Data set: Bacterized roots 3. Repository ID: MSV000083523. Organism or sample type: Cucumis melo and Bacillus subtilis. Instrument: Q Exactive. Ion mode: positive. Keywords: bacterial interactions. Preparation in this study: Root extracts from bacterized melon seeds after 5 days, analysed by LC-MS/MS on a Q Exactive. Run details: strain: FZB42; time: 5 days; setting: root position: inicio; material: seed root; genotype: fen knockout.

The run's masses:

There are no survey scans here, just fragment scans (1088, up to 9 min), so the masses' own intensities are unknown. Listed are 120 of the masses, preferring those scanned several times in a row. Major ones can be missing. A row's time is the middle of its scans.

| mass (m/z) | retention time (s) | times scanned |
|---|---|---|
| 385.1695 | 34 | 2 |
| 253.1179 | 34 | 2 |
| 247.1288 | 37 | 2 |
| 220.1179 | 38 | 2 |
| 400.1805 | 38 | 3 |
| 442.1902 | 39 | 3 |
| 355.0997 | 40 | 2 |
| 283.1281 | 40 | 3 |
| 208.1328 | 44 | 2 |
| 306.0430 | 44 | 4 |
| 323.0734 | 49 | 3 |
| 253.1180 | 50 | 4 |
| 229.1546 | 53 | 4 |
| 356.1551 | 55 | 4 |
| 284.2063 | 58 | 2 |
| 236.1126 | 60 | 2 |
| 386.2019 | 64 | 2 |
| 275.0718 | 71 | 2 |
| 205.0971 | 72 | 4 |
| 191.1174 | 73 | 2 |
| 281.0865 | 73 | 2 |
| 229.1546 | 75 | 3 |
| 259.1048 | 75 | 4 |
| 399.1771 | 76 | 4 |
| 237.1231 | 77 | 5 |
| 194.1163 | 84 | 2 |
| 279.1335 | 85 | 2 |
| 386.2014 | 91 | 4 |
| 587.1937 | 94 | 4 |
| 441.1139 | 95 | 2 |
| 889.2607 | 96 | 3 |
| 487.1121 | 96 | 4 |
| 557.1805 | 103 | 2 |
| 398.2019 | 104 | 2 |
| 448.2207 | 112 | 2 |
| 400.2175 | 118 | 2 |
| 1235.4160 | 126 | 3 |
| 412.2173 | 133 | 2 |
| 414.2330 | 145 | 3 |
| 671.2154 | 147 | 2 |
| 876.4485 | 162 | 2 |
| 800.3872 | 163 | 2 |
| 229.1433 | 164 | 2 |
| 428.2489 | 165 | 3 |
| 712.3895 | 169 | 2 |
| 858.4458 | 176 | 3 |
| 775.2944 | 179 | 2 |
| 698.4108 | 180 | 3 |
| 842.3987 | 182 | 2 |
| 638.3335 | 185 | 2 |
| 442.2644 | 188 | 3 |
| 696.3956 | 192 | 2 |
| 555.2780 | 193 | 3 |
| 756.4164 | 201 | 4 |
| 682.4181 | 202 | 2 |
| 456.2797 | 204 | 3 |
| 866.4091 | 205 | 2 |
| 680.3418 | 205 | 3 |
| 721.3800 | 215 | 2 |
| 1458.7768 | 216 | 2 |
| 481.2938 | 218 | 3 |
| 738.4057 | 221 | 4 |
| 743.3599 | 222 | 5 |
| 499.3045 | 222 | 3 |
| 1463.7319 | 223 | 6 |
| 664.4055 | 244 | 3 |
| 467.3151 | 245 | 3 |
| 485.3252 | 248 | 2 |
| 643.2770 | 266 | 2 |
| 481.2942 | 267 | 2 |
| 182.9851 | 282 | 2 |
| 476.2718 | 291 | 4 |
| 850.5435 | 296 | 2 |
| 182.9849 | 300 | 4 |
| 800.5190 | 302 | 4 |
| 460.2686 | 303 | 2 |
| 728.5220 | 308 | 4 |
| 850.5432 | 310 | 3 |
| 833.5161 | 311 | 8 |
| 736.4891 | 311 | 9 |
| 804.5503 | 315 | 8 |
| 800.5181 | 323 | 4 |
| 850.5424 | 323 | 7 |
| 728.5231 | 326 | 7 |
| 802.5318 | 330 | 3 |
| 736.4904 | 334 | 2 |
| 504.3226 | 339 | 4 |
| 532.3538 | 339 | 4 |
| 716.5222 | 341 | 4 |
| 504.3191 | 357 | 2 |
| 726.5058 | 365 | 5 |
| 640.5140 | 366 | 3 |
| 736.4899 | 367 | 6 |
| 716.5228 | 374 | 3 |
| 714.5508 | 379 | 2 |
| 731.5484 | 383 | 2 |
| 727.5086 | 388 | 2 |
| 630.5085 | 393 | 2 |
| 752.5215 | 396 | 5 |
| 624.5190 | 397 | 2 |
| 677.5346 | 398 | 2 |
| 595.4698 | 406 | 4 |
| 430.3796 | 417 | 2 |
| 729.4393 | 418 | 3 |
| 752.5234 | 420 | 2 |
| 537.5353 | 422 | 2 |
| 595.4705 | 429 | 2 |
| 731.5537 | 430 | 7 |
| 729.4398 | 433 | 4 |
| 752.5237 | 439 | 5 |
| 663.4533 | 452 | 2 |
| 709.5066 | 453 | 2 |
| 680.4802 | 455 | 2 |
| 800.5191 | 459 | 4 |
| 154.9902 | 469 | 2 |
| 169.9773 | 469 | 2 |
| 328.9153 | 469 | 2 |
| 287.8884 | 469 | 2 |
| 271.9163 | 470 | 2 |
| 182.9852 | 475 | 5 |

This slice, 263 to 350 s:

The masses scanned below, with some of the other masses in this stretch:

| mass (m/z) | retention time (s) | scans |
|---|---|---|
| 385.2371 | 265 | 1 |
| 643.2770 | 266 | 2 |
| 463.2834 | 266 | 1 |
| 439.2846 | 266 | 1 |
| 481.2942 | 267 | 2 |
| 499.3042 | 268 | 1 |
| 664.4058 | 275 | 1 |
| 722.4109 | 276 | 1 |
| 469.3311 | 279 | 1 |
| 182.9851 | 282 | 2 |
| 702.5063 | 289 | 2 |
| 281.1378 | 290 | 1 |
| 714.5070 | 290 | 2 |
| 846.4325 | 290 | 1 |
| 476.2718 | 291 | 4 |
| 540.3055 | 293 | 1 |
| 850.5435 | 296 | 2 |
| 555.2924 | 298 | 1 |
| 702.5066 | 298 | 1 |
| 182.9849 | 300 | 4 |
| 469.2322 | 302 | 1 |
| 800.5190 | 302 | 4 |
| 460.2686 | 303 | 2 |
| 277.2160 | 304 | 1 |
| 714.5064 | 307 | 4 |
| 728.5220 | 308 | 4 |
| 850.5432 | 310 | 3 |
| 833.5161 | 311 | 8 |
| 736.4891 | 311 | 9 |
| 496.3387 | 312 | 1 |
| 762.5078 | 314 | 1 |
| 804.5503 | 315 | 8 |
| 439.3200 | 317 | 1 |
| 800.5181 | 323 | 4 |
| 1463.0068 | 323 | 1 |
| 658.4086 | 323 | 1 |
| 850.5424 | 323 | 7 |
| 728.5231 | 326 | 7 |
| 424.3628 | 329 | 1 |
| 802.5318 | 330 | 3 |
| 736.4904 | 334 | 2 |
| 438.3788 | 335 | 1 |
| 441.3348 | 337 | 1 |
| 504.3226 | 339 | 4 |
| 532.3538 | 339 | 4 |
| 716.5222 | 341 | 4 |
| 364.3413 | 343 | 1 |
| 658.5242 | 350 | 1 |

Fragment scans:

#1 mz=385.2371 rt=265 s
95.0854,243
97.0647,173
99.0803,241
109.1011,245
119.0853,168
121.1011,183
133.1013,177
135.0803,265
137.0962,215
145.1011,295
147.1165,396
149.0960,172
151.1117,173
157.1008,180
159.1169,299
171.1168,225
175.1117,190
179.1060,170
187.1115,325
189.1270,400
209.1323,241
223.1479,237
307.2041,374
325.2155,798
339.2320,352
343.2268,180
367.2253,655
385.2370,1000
Ion formula probably C24H33O4+. Confidence 0.79.
Annotated peaks:
  385.2370 C24H33O4+ (precursor)
  367.2253 C24H31O3+ loss of H2O
  343.2268 C22H31O3+ loss of C2H2O
  339.2320 C23H31O2+ loss of CH2O2
  325.2155 C22H29O2+ loss of C2H4O2
  307.2041 C22H27O+ loss of C2H6O3
  223.1479 C17H19+
  209.1323 C16H17+
  189.1270 C13H17O+
  187.1115 C13H15O+
  179.1060 C11H15O2+
  175.1117 C12H15O+
  171.1168 C13H15+
  159.1169 C12H15+
  157.1008 C12H13+
  151.1117 C10H15O+
  149.0960 C10H13O+
  147.1165 C11H15+
  145.1011 C11H13+
  137.0962 C9H13O+
  135.0803 C9H11O+
  133.1013 C10H13+
  121.1011 C9H13+
  119.0853 C9H11+
  109.1011 C8H13+
  99.0803 C6H11O+
  97.0647 C6H9O+
  95.0854 C7H11+

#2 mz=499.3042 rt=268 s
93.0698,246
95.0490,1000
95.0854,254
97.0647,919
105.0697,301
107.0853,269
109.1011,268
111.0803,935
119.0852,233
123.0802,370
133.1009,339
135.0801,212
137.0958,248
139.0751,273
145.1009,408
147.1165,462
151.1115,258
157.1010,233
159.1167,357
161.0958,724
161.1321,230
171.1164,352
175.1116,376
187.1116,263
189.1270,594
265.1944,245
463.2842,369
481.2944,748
Composition C30H43O6+; not identified further. Confidence 1.00. Likely class: Steroids and steroid derivatives.
Annotated peaks:
  481.2944 C30H41O5+ loss of H2O
  463.2842 C30H39O4+ loss of 2 H2O
  265.1944 C20H25+
  189.1270 C13H17O+
  187.1116 C13H15O+
  175.1116 C12H15O+
  171.1164 C13H15+
  161.1321 C12H17+
  161.0958 C11H13O+
  159.1167 C12H15+
  157.1010 C12H13+
  151.1115 C10H15O+
  147.1165 C11H15+
  145.1009 C11H13+
  139.0751 C8H11O2+
  137.0958 C9H13O+
  135.0801 C9H11O+
  133.1009 C10H13+
  123.0802 C8H11O+
  119.0852 C9H11+
  111.0803 C7H11O+
  109.1011 C8H13+
  107.0853 C8H11+
  105.0697 C8H9+
  97.0647 C6H9O+
  95.0854 C7H11+
  95.0490 C6H7O+
  93.0698 C7H9+

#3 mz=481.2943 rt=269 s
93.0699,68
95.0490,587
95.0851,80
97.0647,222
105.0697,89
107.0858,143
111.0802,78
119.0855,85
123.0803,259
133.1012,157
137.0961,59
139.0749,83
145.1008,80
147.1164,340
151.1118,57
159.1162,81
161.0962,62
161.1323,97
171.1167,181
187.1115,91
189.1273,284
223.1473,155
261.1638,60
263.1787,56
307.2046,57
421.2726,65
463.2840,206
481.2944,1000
Composition C30H41O5+; not identified further. Confidence 1.00. Likely class: Steroids and steroid derivatives.
Annotated peaks:
  481.2944 C30H41O5+ (precursor)
  463.2840 C30H39O4+ loss of H2O
  421.2726 C28H37O3+ loss of C2H4O2
  307.2046 C22H27O+
  263.1787 C20H23+
  261.1638 C20H21+
  223.1473 C17H19+
  189.1273 C13H17O+
  187.1115 C13H15O+
  171.1167 C13H15+
  161.1323 C12H17+
  161.0962 C11H13O+
  159.1162 C12H15+
  151.1118 C10H15O+
  147.1164 C11H15+
  145.1008 C11H13+
  139.0749 C8H11O2+
  137.0961 C9H13O+
  133.1012 C10H13+
  123.0803 C8H11O+
  119.0855 C9H11+
  111.0802 C7H11O+
  107.0858 C8H11+
  105.0697 C8H9+
  97.0647 C6H9O+
  95.0851 C7H11+
  95.0490 C6H7O+
  93.0699 C7H9+

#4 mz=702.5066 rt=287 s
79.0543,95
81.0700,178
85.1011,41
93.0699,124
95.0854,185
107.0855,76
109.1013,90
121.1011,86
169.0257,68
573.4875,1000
Composition C38H73NO8P+; not identified further. Confidence 0.99. Likely class: Glycerophospholipids.
Annotated peaks:
  573.4875 C37H65O4+
  169.0257 C4H10O5P+
  121.1011 C9H13+
  109.1013 C8H13+
  107.0855 C8H11+
  95.0854 C7H11+
  93.0699 C7H9+
  85.1011 C6H13+
  81.0700 C6H9+
  79.0543 C6H7+

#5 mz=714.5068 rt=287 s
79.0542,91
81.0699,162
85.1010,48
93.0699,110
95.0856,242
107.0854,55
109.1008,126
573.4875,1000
phosphatidylethanolamine; PE 34:3; C39H72NO8P; [M+H]+. Sum composition; the individual chains are not resolved.
Annotated peaks:
  573.4875 C37H65O4+
  109.1008 C8H13+
  107.0854 C8H11+
  95.0856 C7H11+
  93.0699 C7H9+
  85.1010 C6H13+
  81.0699 C6H9+
  79.0542 C6H7+

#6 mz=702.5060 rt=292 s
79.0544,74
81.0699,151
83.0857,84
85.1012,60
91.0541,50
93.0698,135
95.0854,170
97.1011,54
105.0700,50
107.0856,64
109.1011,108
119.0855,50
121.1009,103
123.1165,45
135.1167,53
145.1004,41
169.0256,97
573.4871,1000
Composition C38H73NO8P+; not identified further. Confidence 0.99. Likely class: Glycerophospholipids.
Annotated peaks:
  573.4871 C37H65O4+
  169.0256 C4H10O5P+
  145.1004 C11H13+
  135.1167 C10H15+
  123.1165 C9H15+
  121.1009 C9H13+
  119.0855 C9H11+
  109.1011 C8H13+
  107.0856 C8H11+
  105.0700 C8H9+
  97.1011 C7H13+
  95.0854 C7H11+
  93.0698 C7H9+
  91.0541 C7H7+
  85.1012 C6H13+
  83.0857 C6H11+
  81.0699 C6H9+
  79.0544 C6H7+

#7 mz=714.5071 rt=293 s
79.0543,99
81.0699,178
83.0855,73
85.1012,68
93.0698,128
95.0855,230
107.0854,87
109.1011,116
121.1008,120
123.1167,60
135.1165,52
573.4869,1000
Lipid: PE 34:3 (C39H72NO8P, [M+H]+). Sum composition; the individual chains are not resolved.
Annotated peaks:
  573.4869 C37H65O4+
  135.1165 C10H15+
  123.1167 C9H15+
  121.1008 C9H13+
  109.1011 C8H13+
  107.0854 C8H11+
  95.0855 C7H11+
  93.0698 C7H9+
  85.1012 C6H13+
  83.0855 C6H11+
  81.0699 C6H9+
  79.0543 C6H7+

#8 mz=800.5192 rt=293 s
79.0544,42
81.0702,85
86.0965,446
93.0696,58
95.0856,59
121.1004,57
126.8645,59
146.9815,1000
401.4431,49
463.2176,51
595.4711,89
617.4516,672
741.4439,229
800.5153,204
Ion C44H76NNaO8P+, likely [M+Na]+ of C44H76NO8P; structure open. Confidence 0.95. Likely class: Glycerophospholipids.
Annotated peaks:
  800.5153 C44H76NNaO8P+ (precursor)
  741.4439 C41H67NaO8P+ loss of C3H9N
  146.9815 C2H5NaO4P+
  121.1004 C9H13+
  95.0856 C7H11+
  93.0696 C7H9+
  86.0965 C5H12N+
  81.0702 C6H9+
  79.0544 C6H7+

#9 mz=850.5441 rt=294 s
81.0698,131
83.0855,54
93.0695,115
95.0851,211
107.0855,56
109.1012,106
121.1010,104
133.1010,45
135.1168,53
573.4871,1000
PI 34:3, C43H77O13P, [M+NH4]+; phosphatidylinositol by its class-specific fragments.
Annotated peaks:
  573.4871 C37H65O4+
  135.1168 C10H15+
  133.1010 C10H13+
  121.1010 C9H13+
  109.1012 C8H13+
  107.0855 C8H11+
  95.0851 C7H11+
  93.0695 C7H9+
  83.0855 C6H11+
  81.0698 C6H9+

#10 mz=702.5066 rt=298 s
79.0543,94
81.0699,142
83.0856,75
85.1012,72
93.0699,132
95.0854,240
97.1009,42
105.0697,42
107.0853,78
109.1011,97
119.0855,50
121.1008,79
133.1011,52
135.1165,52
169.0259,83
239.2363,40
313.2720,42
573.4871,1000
Composition C38H73NO8P+; not identified further. Confidence 0.99. Likely class: Glycerophospholipids.
Annotated peaks:
  573.4871 C37H65O4+
  313.2720 C19H37O3+
  239.2363 C16H31O+
  169.0259 C4H10O5P+
  135.1165 C10H15+
  133.1011 C10H13+
  121.1008 C9H13+
  119.0855 C9H11+
  109.1011 C8H13+
  107.0853 C8H11+
  105.0697 C8H9+
  97.1009 C7H13+
  95.0854 C7H11+
  93.0699 C7H9+
  85.1012 C6H13+
  83.0856 C6H11+
  81.0699 C6H9+
  79.0543 C6H7+

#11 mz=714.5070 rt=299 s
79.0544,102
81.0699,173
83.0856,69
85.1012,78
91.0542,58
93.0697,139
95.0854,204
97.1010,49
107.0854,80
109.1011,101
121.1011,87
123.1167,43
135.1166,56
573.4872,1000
PE 34:3, C39H72NO8P, [M+H]+; phosphatidylethanolamine by its class-specific fragments. Only the total of carbons and double bonds is known.
Annotated peaks:
  573.4872 C37H65O4+
  135.1166 C10H15+
  123.1167 C9H15+
  121.1011 C9H13+
  109.1011 C8H13+
  107.0854 C8H11+
  97.1010 C7H13+
  95.0854 C7H11+
  93.0697 C7H9+
  91.0542 C7H7+
  85.1012 C6H13+
  83.0856 C6H11+
  81.0699 C6H9+
  79.0544 C6H7+

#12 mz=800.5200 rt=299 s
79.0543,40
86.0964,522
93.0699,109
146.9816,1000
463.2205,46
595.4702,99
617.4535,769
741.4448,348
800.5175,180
Ion C44H76NNaO8P+, likely [M+Na]+ of C44H76NO8P; structure open. Confidence 0.95. Likely class: Glycerophospholipids.
Annotated peaks:
  800.5175 C44H76NNaO8P+ (precursor)
  741.4448 C41H67NaO8P+ loss of C3H9N
  463.2205 C23H37NaO6P+
  146.9816 C2H5NaO4P+
  93.0699 C7H9+
  86.0964 C5H12N+
  79.0543 C6H7+

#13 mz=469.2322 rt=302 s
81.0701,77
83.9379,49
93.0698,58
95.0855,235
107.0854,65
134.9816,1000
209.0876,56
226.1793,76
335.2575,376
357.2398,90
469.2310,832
Ion C22H39NaO7P+, likely [M+Na]+ of C22H39O7P; structure open. Confidence 0.95.
Annotated peaks:
  469.2310 C22H39NaO7P+ (precursor)
  335.2575 C21H35O3+
  134.9816 CH5NaO4P+
  107.0854 C8H11+
  95.0855 C7H11+
  93.0698 C7H9+
  81.0701 C6H9+

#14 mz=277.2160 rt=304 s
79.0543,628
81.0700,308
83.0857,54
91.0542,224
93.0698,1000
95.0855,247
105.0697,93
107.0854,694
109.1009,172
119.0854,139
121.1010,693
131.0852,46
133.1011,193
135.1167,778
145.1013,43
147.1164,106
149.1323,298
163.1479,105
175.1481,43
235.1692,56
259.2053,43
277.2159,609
Composition C18H29O2+; not identified further. Confidence 1.00.
Annotated peaks:
  277.2159 C18H29O2+ (precursor)
  259.2053 C18H27O+ loss of H2O
  235.1692 C15H23O2+ loss of C3H6
  175.1481 C13H19+
  163.1479 C12H19+
  149.1323 C11H17+
  147.1164 C11H15+
  145.1013 C11H13+
  135.1167 C10H15+
  133.1011 C10H13+
  131.0852 C10H11+
  121.1010 C9H13+
  119.0854 C9H11+
  109.1009 C8H13+
  107.0854 C8H11+
  105.0697 C8H9+
  95.0855 C7H11+
  93.0698 C7H9+
  91.0542 C7H7+
  83.0857 C6H11+
  81.0700 C6H9+
  79.0543 C6H7+

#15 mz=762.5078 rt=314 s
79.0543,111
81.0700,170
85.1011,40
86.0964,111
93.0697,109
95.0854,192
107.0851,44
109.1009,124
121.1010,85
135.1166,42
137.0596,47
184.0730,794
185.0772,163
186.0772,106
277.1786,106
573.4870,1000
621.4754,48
Level 4: C43H73NO8P+.
Annotated peaks:
  573.4870 C37H65O4+
  277.1786 C17H25O3+
  184.0730 C5H15NO4P+
  137.0596 C8H9O2+
  135.1166 C10H15+
  121.1010 C9H13+
  109.1009 C8H13+
  107.0851 C8H11+
  95.0854 C7H11+
  93.0697 C7H9+
  86.0964 C5H12N+
  85.1011 C6H13+
  81.0700 C6H9+
  79.0543 C6H7+

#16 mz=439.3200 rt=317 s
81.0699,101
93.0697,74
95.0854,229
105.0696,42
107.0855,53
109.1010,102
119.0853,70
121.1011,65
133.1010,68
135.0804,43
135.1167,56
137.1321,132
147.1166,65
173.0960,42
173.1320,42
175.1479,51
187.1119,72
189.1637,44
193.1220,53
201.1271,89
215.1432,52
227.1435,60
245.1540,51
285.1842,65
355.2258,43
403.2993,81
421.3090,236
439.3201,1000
Composition C29H43O3+; not identified further. Confidence 1.00.
Annotated peaks:
  439.3201 C29H43O3+ (precursor)
  421.3090 C29H41O2+ loss of H2O
  403.2993 C29H39O+ loss of 2 H2O
  355.2258 C23H31O3+ loss of C6H12
  285.1842 C19H25O2+
  245.1540 C16H21O2+
  227.1435 C16H19O+
  215.1432 C15H19O+
  201.1271 C14H17O+
  193.1220 C12H17O2+
  189.1637 C14H21+
  187.1119 C13H15O+
  175.1479 C13H19+
  173.1320 C13H17+
  173.0960 C12H13O+
  147.1166 C11H15+
  137.1321 C10H17+
  135.1167 C10H15+
  135.0804 C9H11O+
  133.1010 C10H13+
  121.1011 C9H13+
  119.0853 C9H11+
  109.1010 C8H13+
  107.0855 C8H11+
  105.0696 C8H9+
  95.0854 C7H11+
  93.0697 C7H9+
  81.0699 C6H9+

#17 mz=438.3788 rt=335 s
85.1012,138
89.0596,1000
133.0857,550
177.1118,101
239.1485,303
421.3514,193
Ion C23H52NO6+, likely [M+NH4]+ of C23H48O6; structure open. Confidence 0.99. Likely class: Organooxygen compounds.
Annotated peaks:
  421.3514 C23H49O6+ loss of NH3
  239.1485 C10H23O6+
  85.1012 C6H13+

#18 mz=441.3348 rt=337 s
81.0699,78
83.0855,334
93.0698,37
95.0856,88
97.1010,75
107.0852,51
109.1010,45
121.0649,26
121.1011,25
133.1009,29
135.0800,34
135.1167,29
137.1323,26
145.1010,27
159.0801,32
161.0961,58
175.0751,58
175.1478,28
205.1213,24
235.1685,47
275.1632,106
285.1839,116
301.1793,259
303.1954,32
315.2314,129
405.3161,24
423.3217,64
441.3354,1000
Ion formula probably C29H45O3+. Another ion of the same compound would help confirm this. Confidence 0.71.
Annotated peaks:
  441.3354 C29H45O3+ (precursor)
  405.3161 C29H41O+ loss of 2 H2O
  315.2314 C21H31O2+
  303.1954 C19H27O3+
  301.1793 C19H25O3+
  285.1839 C19H25O2+
  275.1632 C17H23O3+
  235.1685 C15H23O2+
  205.1213 C13H17O2+
  175.1478 C13H19+
  175.0751 C11H11O2+
  161.0961 C11H13O+
  159.0801 C11H11O+
  145.1010 C11H13+
  137.1323 C10H17+
  135.1167 C10H15+
  135.0800 C9H11O+
  133.1009 C10H13+
  121.1011 C9H13+
  121.0649 C8H9O+
  109.1010 C8H13+
  107.0852 C8H11+
  97.1010 C7H13+
  95.0856 C7H11+
  93.0698 C7H9+
  83.0855 C6H11+
  81.0699 C6H9+

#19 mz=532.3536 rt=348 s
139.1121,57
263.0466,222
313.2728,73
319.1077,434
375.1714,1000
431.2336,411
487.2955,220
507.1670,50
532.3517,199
Ranked ion formulas (unconfirmed): C31H51NO4P+ 0.20. Losses from the precursor: C2H7N to 487.2955. By mass alone: 139.1121 C9H15O+.

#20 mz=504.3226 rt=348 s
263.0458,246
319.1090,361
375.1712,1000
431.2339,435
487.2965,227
[M+NH4]+ of C29H43O4P; best candidate, uncertain: CC(C)(C)c1cc2c(c(C(C)(C)C)c1)OP(=O)(O)Oc1c(cc(C(C)(C)C)cc1C(C)(C)C)C2. Confidence 0.63.
Structure candidates for C29H43O4P [M+NH4]+, most likely first:
  0.63 CC(C)(C)c1cc2c(c(C(C)(C)C)c1)OP(=O)(O)Oc1c(cc(C(C)(C)C)cc1C(C)(C)C)C2
  0.37 not listed
Annotated peaks:
  487.2965 C29H44O4P+ loss of NH3
  431.2339 C25H36O4P+ loss of C4H11N
  375.1712 C21H28O4P+
  319.1090 C17H20O4P+
  263.0458 C13H12O4P+

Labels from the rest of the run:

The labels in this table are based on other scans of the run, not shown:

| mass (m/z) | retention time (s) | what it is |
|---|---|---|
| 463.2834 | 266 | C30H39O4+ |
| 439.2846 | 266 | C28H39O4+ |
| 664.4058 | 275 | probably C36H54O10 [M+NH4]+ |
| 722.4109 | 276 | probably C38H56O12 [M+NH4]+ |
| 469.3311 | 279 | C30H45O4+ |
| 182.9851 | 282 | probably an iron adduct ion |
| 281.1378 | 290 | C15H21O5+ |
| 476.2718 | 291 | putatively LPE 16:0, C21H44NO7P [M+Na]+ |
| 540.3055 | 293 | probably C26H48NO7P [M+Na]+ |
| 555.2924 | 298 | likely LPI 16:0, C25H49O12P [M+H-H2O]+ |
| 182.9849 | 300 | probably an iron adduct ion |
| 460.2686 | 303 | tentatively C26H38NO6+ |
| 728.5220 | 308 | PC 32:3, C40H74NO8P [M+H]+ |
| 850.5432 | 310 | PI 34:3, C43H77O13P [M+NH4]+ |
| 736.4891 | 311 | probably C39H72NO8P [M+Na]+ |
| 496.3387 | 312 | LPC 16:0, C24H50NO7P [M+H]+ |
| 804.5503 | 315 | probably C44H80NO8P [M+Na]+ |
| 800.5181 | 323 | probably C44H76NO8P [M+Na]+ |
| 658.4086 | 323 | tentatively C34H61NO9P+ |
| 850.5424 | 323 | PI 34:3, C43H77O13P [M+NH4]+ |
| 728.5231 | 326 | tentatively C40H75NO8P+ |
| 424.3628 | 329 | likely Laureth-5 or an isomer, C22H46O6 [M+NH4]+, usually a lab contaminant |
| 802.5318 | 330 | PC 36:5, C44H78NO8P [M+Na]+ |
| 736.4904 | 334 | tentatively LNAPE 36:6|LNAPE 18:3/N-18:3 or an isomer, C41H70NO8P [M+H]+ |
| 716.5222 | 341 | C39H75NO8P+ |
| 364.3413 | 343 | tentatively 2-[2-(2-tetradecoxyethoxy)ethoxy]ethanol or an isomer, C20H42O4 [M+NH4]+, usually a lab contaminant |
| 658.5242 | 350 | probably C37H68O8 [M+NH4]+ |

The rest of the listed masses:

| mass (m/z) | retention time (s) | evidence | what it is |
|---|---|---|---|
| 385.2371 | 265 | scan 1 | tentatively C24H33O4+ |
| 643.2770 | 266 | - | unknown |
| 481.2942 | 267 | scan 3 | C30H41O5+ |
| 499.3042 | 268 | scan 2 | C30H43O6+ |
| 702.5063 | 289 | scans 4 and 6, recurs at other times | C38H73NO8P+ (perhaps background, or a peak's tail) |
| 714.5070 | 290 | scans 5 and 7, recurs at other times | PE 34:3, C39H72NO8P [M+H]+ (perhaps background, or a peak's tail) |
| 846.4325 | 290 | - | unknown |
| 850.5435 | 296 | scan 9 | PI 34:3, C43H77O13P [M+NH4]+ |
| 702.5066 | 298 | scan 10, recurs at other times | C38H73NO8P+ (perhaps background, or a peak's tail) |
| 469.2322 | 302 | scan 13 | probably C22H39O7P [M+Na]+ |
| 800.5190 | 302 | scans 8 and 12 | probably C44H76NO8P [M+Na]+ |
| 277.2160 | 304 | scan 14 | C18H29O2+ |
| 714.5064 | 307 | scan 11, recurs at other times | PE 34:3, C39H72NO8P [M+H]+ (perhaps background, or a peak's tail) |
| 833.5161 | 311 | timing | probably [M+H]+ of the molecule that gives 850.5432 (PI 34:3) |
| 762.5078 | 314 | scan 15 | C43H73NO8P+ |
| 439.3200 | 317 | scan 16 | C29H43O3+ |
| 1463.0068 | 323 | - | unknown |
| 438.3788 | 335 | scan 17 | probably C23H48O6 [M+NH4]+ |
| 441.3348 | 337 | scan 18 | tentatively C29H45O3+ |
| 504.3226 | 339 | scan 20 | tentatively CC(C)(C)c1cc2c(c(C(C)(C)C)c1)OP(=O)(O)Oc1c(cc(C(C)(C)C)cc1C(C)(C)C)C2, C29H43O4P [M+NH4]+, usually a lab contaminant |
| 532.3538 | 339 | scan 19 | unknown |

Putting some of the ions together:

- At 310 s, 2 masses probably come from one molecule, PI 34:3 (C43H77O13P): 850.5432 [M+NH4]+ and 833.5161 [M+H]+.